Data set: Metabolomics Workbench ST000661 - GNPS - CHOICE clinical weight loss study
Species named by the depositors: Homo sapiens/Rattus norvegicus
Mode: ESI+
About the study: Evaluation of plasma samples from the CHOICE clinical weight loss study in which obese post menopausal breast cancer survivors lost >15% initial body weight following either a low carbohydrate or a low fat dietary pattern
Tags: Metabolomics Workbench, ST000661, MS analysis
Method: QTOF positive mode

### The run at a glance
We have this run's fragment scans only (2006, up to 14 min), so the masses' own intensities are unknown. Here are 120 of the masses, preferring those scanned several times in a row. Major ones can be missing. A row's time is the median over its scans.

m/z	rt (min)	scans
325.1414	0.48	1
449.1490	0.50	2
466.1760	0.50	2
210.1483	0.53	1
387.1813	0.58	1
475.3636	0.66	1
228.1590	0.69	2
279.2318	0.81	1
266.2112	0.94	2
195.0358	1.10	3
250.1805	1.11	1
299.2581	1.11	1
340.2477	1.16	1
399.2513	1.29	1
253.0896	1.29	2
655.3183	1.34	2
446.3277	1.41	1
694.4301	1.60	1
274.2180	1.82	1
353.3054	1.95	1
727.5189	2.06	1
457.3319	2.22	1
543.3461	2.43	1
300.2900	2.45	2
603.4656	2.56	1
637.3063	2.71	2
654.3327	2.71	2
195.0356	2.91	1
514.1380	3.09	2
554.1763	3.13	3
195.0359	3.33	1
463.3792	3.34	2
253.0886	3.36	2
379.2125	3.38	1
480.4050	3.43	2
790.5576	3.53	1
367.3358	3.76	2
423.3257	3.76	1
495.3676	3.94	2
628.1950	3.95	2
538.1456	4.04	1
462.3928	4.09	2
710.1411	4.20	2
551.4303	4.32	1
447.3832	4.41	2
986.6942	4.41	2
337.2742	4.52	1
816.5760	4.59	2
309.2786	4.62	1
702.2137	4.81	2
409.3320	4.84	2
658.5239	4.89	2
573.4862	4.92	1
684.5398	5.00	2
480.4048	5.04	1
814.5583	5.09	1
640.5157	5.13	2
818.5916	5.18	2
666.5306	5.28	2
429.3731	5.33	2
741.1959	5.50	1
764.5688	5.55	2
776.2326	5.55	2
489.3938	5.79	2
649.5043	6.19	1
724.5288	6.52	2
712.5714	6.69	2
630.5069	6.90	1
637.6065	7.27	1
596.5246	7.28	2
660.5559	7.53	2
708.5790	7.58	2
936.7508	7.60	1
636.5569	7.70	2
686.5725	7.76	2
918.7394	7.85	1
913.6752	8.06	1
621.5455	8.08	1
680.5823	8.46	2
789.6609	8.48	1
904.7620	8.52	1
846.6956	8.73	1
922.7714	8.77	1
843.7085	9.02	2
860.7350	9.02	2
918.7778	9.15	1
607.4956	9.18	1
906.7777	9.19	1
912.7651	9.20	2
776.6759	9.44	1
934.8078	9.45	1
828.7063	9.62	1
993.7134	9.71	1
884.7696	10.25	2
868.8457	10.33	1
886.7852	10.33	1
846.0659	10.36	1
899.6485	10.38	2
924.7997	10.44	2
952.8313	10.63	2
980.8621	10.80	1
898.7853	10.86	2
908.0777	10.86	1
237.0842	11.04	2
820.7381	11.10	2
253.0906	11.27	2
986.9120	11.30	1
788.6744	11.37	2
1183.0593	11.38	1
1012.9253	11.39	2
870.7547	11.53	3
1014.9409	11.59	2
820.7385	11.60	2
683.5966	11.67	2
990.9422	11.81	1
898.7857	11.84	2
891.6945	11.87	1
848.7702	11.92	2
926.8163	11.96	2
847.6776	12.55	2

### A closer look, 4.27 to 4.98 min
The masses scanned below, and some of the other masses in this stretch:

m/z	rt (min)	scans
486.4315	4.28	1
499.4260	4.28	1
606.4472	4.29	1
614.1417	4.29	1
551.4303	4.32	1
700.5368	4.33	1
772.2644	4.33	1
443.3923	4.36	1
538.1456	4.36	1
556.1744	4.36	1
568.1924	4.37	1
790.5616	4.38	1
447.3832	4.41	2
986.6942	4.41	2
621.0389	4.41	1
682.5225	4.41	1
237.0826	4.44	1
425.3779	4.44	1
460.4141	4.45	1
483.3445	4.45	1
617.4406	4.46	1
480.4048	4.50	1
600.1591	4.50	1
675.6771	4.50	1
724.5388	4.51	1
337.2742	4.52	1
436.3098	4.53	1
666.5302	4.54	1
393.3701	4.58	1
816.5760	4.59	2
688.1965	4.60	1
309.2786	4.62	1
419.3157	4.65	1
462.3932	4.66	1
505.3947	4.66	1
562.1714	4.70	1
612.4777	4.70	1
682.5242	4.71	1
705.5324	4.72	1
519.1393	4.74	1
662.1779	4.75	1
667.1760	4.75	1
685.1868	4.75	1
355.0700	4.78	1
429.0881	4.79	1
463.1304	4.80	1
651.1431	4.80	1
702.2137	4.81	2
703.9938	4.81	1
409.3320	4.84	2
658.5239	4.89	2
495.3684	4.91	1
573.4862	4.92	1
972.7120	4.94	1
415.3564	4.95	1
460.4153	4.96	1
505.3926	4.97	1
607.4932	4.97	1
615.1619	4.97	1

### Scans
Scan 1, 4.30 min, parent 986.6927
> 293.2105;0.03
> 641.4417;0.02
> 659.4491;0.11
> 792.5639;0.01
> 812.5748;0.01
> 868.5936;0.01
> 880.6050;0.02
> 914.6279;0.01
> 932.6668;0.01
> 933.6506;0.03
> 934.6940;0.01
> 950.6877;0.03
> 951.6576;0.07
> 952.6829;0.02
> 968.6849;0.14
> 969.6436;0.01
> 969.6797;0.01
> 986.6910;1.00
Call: Mass differences fit H2O to 968.6849, H2O + NH3 to 951.6576.

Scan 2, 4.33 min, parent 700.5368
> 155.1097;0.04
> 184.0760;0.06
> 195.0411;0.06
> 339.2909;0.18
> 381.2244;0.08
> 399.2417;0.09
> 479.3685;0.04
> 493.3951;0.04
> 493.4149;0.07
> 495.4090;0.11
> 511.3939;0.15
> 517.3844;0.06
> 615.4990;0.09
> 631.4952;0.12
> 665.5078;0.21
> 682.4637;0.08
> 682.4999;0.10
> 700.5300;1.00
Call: Not annotated.

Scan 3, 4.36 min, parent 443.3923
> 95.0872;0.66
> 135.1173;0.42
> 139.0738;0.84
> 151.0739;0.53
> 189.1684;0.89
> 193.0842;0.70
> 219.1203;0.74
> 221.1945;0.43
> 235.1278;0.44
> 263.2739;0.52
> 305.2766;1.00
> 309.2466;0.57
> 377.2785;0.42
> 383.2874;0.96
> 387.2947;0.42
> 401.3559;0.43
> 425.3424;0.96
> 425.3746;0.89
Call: Low-mass fragments fit 135.1173 C10H15+.

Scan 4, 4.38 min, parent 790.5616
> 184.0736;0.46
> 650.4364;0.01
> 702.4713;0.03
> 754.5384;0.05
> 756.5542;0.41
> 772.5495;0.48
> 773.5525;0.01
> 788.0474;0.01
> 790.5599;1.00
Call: Ion formula probably C42H81NO10P+.
Peaks: 790.5599: precursor; 772.5495: C42H79NO9P+ (loss of H2O); 754.5384: C42H77NO8P+ (loss of 2 H2O); 702.4713: C37H69NO9P+ (loss of C5H12O); 184.0736: C5H15NO4P+

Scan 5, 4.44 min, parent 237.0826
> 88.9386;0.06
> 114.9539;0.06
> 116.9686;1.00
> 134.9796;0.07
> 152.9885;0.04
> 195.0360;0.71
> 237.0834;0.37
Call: Reads as inorganic or metal-containing ion.

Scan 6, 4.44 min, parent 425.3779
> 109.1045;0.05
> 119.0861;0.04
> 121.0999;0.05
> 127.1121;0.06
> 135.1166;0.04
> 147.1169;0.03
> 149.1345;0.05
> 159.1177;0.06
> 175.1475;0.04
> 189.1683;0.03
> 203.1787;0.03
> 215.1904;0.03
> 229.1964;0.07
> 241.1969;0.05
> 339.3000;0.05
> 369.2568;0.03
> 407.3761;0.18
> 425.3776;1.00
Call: The ion is C30H49O+.

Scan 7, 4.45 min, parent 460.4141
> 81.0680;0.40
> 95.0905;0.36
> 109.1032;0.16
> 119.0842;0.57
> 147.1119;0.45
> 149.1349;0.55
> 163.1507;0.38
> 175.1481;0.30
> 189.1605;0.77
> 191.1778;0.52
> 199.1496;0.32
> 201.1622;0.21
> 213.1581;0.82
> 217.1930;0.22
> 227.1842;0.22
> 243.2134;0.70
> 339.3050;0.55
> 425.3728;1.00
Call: Ion formula probably C30H54NO2+.

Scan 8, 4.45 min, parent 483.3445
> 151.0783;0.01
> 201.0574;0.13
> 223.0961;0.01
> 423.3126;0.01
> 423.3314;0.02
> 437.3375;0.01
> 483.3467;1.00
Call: The ion is C29H48NaO4+. Another ion of the same compound would help confirm this.

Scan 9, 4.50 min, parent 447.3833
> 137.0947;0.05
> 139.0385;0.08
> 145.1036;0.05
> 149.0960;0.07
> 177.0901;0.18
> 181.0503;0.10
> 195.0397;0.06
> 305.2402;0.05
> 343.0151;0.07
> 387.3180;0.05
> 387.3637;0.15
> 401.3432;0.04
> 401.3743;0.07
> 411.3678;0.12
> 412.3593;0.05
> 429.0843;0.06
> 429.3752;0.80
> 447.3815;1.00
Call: Ranked ion formulas (unconfirmed): C29H51O3+, score 0.91. The first would be C29H50O3 as [M+H]+. If C29H51O3+: fragments: 429.3752 C29H49O2+, 401.3432 C27H45O2+, 387.3637 C27H47O+, 149.0960 C10H13O+, 139.0385 C7H7O3+. Mass differences fit H2O to 429.3752, C2H4O2 to 387.3637.

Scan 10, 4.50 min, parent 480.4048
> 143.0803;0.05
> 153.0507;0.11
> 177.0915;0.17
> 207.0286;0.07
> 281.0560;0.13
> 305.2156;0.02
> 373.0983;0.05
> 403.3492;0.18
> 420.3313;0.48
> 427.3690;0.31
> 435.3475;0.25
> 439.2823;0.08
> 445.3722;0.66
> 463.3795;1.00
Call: Ion formula probably C29H54NO4+.
Peaks: 463.3795: C29H51O4+ (loss of NH3); 435.3475: C27H47O4+ (loss of C2H7N); 177.0915: C11H13O2+

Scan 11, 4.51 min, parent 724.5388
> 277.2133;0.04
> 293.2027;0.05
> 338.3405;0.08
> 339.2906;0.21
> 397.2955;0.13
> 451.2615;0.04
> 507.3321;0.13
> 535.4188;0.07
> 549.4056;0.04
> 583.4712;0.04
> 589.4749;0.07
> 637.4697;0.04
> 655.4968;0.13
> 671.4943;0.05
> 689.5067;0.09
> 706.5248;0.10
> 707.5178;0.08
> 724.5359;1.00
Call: Mass differences fit H2O + NH3 to 689.5067.

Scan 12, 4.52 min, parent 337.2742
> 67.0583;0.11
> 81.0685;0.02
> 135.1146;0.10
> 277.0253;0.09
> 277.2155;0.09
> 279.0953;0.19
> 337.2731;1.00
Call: Ion formula probably C21H37O3+. This spectrum alone may not be enough to confirm it.

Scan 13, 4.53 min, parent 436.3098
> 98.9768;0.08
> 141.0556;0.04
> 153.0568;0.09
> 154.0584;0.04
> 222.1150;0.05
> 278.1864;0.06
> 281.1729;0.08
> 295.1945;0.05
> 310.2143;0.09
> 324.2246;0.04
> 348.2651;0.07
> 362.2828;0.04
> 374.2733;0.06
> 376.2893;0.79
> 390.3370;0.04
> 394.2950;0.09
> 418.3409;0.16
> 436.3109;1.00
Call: Mass differences fit C2H4O2 to 376.2893. Low-mass fragments fit 141.0556 C7H9O3+.

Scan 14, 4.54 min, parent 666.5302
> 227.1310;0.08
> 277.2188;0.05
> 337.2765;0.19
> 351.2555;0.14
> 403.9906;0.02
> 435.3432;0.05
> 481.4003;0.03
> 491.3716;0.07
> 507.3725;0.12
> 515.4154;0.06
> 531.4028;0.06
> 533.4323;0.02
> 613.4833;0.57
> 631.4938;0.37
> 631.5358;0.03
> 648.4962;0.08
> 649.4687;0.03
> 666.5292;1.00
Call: Ion formula probably C39H72NO7+.
Peaks: 666.5292: precursor; 648.4962: C39H68O7+•; 631.4938: C39H67O6+ (loss of H2O + NH3); 613.4833: C39H65O5+ (loss of 2 H2O + NH3); 351.2555: C21H35O4+; 337.2765: C21H37O3+; 227.1310: C15H17NO+•

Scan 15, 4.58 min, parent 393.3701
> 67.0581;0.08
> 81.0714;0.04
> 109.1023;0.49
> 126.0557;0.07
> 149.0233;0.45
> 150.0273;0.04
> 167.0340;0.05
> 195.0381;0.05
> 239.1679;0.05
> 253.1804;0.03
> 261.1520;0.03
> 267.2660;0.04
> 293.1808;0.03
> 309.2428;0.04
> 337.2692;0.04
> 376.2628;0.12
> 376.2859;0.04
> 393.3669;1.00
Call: Low-mass fragments fit 126.0557 C6H8NO2+, 109.1023 C8H13+.

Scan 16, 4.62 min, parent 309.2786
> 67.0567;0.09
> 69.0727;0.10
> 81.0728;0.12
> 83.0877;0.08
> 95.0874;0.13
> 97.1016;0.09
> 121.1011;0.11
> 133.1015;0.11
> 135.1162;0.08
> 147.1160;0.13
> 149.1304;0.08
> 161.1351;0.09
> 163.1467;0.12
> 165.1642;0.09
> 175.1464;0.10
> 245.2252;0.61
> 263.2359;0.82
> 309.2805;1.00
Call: The ion is C20H37O2+. This scan alone may not settle the call.

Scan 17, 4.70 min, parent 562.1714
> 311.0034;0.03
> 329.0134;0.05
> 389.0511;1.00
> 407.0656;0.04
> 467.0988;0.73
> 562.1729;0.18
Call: Ranked ion formulas (unconfirmed): C30H28NO10+, score 0.47.

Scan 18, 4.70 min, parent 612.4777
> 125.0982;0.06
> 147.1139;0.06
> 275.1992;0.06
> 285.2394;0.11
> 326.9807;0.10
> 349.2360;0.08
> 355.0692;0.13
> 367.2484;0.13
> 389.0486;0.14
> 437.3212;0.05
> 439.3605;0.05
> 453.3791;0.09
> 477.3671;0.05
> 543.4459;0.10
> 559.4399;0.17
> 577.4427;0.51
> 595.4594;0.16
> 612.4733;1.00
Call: Mass differences fit H2O + NH3 to 577.4427.

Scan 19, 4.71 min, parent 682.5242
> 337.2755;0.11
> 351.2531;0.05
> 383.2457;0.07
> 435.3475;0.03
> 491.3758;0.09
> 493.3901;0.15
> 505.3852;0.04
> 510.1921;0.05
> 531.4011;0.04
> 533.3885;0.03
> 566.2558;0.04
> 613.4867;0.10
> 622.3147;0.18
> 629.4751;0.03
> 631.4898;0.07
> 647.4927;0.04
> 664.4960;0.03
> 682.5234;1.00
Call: Ion formula probably C39H72NO8+. This scan alone may not settle the call.

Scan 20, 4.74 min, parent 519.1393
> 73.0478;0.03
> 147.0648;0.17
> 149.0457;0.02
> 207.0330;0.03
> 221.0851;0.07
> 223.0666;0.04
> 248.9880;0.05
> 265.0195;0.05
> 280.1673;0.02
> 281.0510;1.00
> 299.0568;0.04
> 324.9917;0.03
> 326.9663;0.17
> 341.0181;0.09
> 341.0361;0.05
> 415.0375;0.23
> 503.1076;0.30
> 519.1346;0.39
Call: Reads as siloxane background ion.

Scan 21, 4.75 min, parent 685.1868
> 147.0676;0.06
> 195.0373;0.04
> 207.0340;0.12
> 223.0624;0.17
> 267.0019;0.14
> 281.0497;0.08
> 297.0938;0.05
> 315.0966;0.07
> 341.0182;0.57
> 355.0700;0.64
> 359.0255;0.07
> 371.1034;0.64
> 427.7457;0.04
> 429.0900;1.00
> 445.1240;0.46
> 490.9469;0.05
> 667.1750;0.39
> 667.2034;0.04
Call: Reads as siloxane background ion.

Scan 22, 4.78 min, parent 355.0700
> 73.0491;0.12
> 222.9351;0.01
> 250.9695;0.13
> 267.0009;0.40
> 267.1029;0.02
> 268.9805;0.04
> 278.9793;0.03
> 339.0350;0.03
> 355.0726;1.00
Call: Reads as siloxane background ion.

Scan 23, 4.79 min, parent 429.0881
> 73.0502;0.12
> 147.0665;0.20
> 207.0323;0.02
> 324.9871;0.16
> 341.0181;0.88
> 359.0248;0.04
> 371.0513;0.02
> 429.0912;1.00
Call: Reads as siloxane background ion.

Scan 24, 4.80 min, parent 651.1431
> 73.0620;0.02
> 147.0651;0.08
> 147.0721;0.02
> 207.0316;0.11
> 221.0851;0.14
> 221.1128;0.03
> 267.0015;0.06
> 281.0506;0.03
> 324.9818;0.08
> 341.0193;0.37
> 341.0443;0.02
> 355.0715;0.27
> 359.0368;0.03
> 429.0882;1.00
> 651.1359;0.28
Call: Reads as siloxane background ion.

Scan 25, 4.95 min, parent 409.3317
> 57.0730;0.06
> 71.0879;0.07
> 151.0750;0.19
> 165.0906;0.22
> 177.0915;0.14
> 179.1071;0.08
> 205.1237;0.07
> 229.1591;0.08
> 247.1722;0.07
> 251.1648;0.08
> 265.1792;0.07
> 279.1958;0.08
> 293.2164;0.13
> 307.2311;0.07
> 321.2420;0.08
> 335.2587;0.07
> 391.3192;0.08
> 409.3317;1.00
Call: Ion formula probably C25H45O4+. This scan alone may not settle the call.
Peaks: 409.3317: precursor; 335.2587: C21H35O3+ (loss of C4H10O); 321.2420: C20H33O3+ (loss of C5H12O); 279.1958: C17H27O3+ (loss of C8H18O); 265.1792: C16H25O3+ (loss of C9H20O); 251.1648: C15H23O3+ (loss of C10H22O); 205.1237: C13H17O2+; 179.1071: C11H15O2+; 177.0915: C11H13O2+; 165.0906: C10H13O2+; 151.0750: C9H11O2+

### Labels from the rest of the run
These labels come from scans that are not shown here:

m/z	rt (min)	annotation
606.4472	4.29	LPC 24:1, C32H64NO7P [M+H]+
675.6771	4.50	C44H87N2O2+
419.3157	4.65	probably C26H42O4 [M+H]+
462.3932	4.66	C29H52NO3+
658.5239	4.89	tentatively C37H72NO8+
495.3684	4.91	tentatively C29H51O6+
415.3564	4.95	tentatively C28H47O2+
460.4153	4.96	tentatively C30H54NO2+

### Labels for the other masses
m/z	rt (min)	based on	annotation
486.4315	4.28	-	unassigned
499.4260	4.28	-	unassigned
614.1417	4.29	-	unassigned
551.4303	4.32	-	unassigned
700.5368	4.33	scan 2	unassigned
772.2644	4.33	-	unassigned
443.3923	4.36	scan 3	unassigned
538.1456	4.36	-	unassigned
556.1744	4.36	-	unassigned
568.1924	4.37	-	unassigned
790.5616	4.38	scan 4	tentatively C42H81NO10P+
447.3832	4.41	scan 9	unassigned
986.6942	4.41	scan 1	unassigned
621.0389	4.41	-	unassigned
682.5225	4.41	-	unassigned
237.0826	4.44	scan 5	probably an inorganic or metal-containing ion
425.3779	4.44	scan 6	probably C30H49O+
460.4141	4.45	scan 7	tentatively C30H54NO2+
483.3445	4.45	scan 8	probably C29H48NaO4+
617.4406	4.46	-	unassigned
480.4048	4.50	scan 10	tentatively C29H54NO4+
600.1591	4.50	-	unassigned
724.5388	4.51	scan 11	unassigned
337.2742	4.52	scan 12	tentatively C21H37O3+
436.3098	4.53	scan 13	unassigned
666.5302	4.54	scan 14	tentatively C39H72NO7+
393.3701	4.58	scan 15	unassigned
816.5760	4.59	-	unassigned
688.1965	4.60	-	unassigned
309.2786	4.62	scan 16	probably C20H37O2+
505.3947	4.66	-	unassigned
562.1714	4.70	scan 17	unassigned
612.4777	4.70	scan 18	unassigned
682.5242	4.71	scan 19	tentatively C39H72NO8+
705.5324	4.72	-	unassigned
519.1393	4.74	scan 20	probably a siloxane background ion
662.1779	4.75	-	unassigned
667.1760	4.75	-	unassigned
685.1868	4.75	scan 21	probably a siloxane background ion
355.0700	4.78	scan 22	probably a siloxane background ion
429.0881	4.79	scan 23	probably a siloxane background ion
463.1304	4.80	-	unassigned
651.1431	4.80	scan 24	probably a siloxane background ion
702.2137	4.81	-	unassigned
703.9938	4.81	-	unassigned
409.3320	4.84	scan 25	tentatively C25H45O4+
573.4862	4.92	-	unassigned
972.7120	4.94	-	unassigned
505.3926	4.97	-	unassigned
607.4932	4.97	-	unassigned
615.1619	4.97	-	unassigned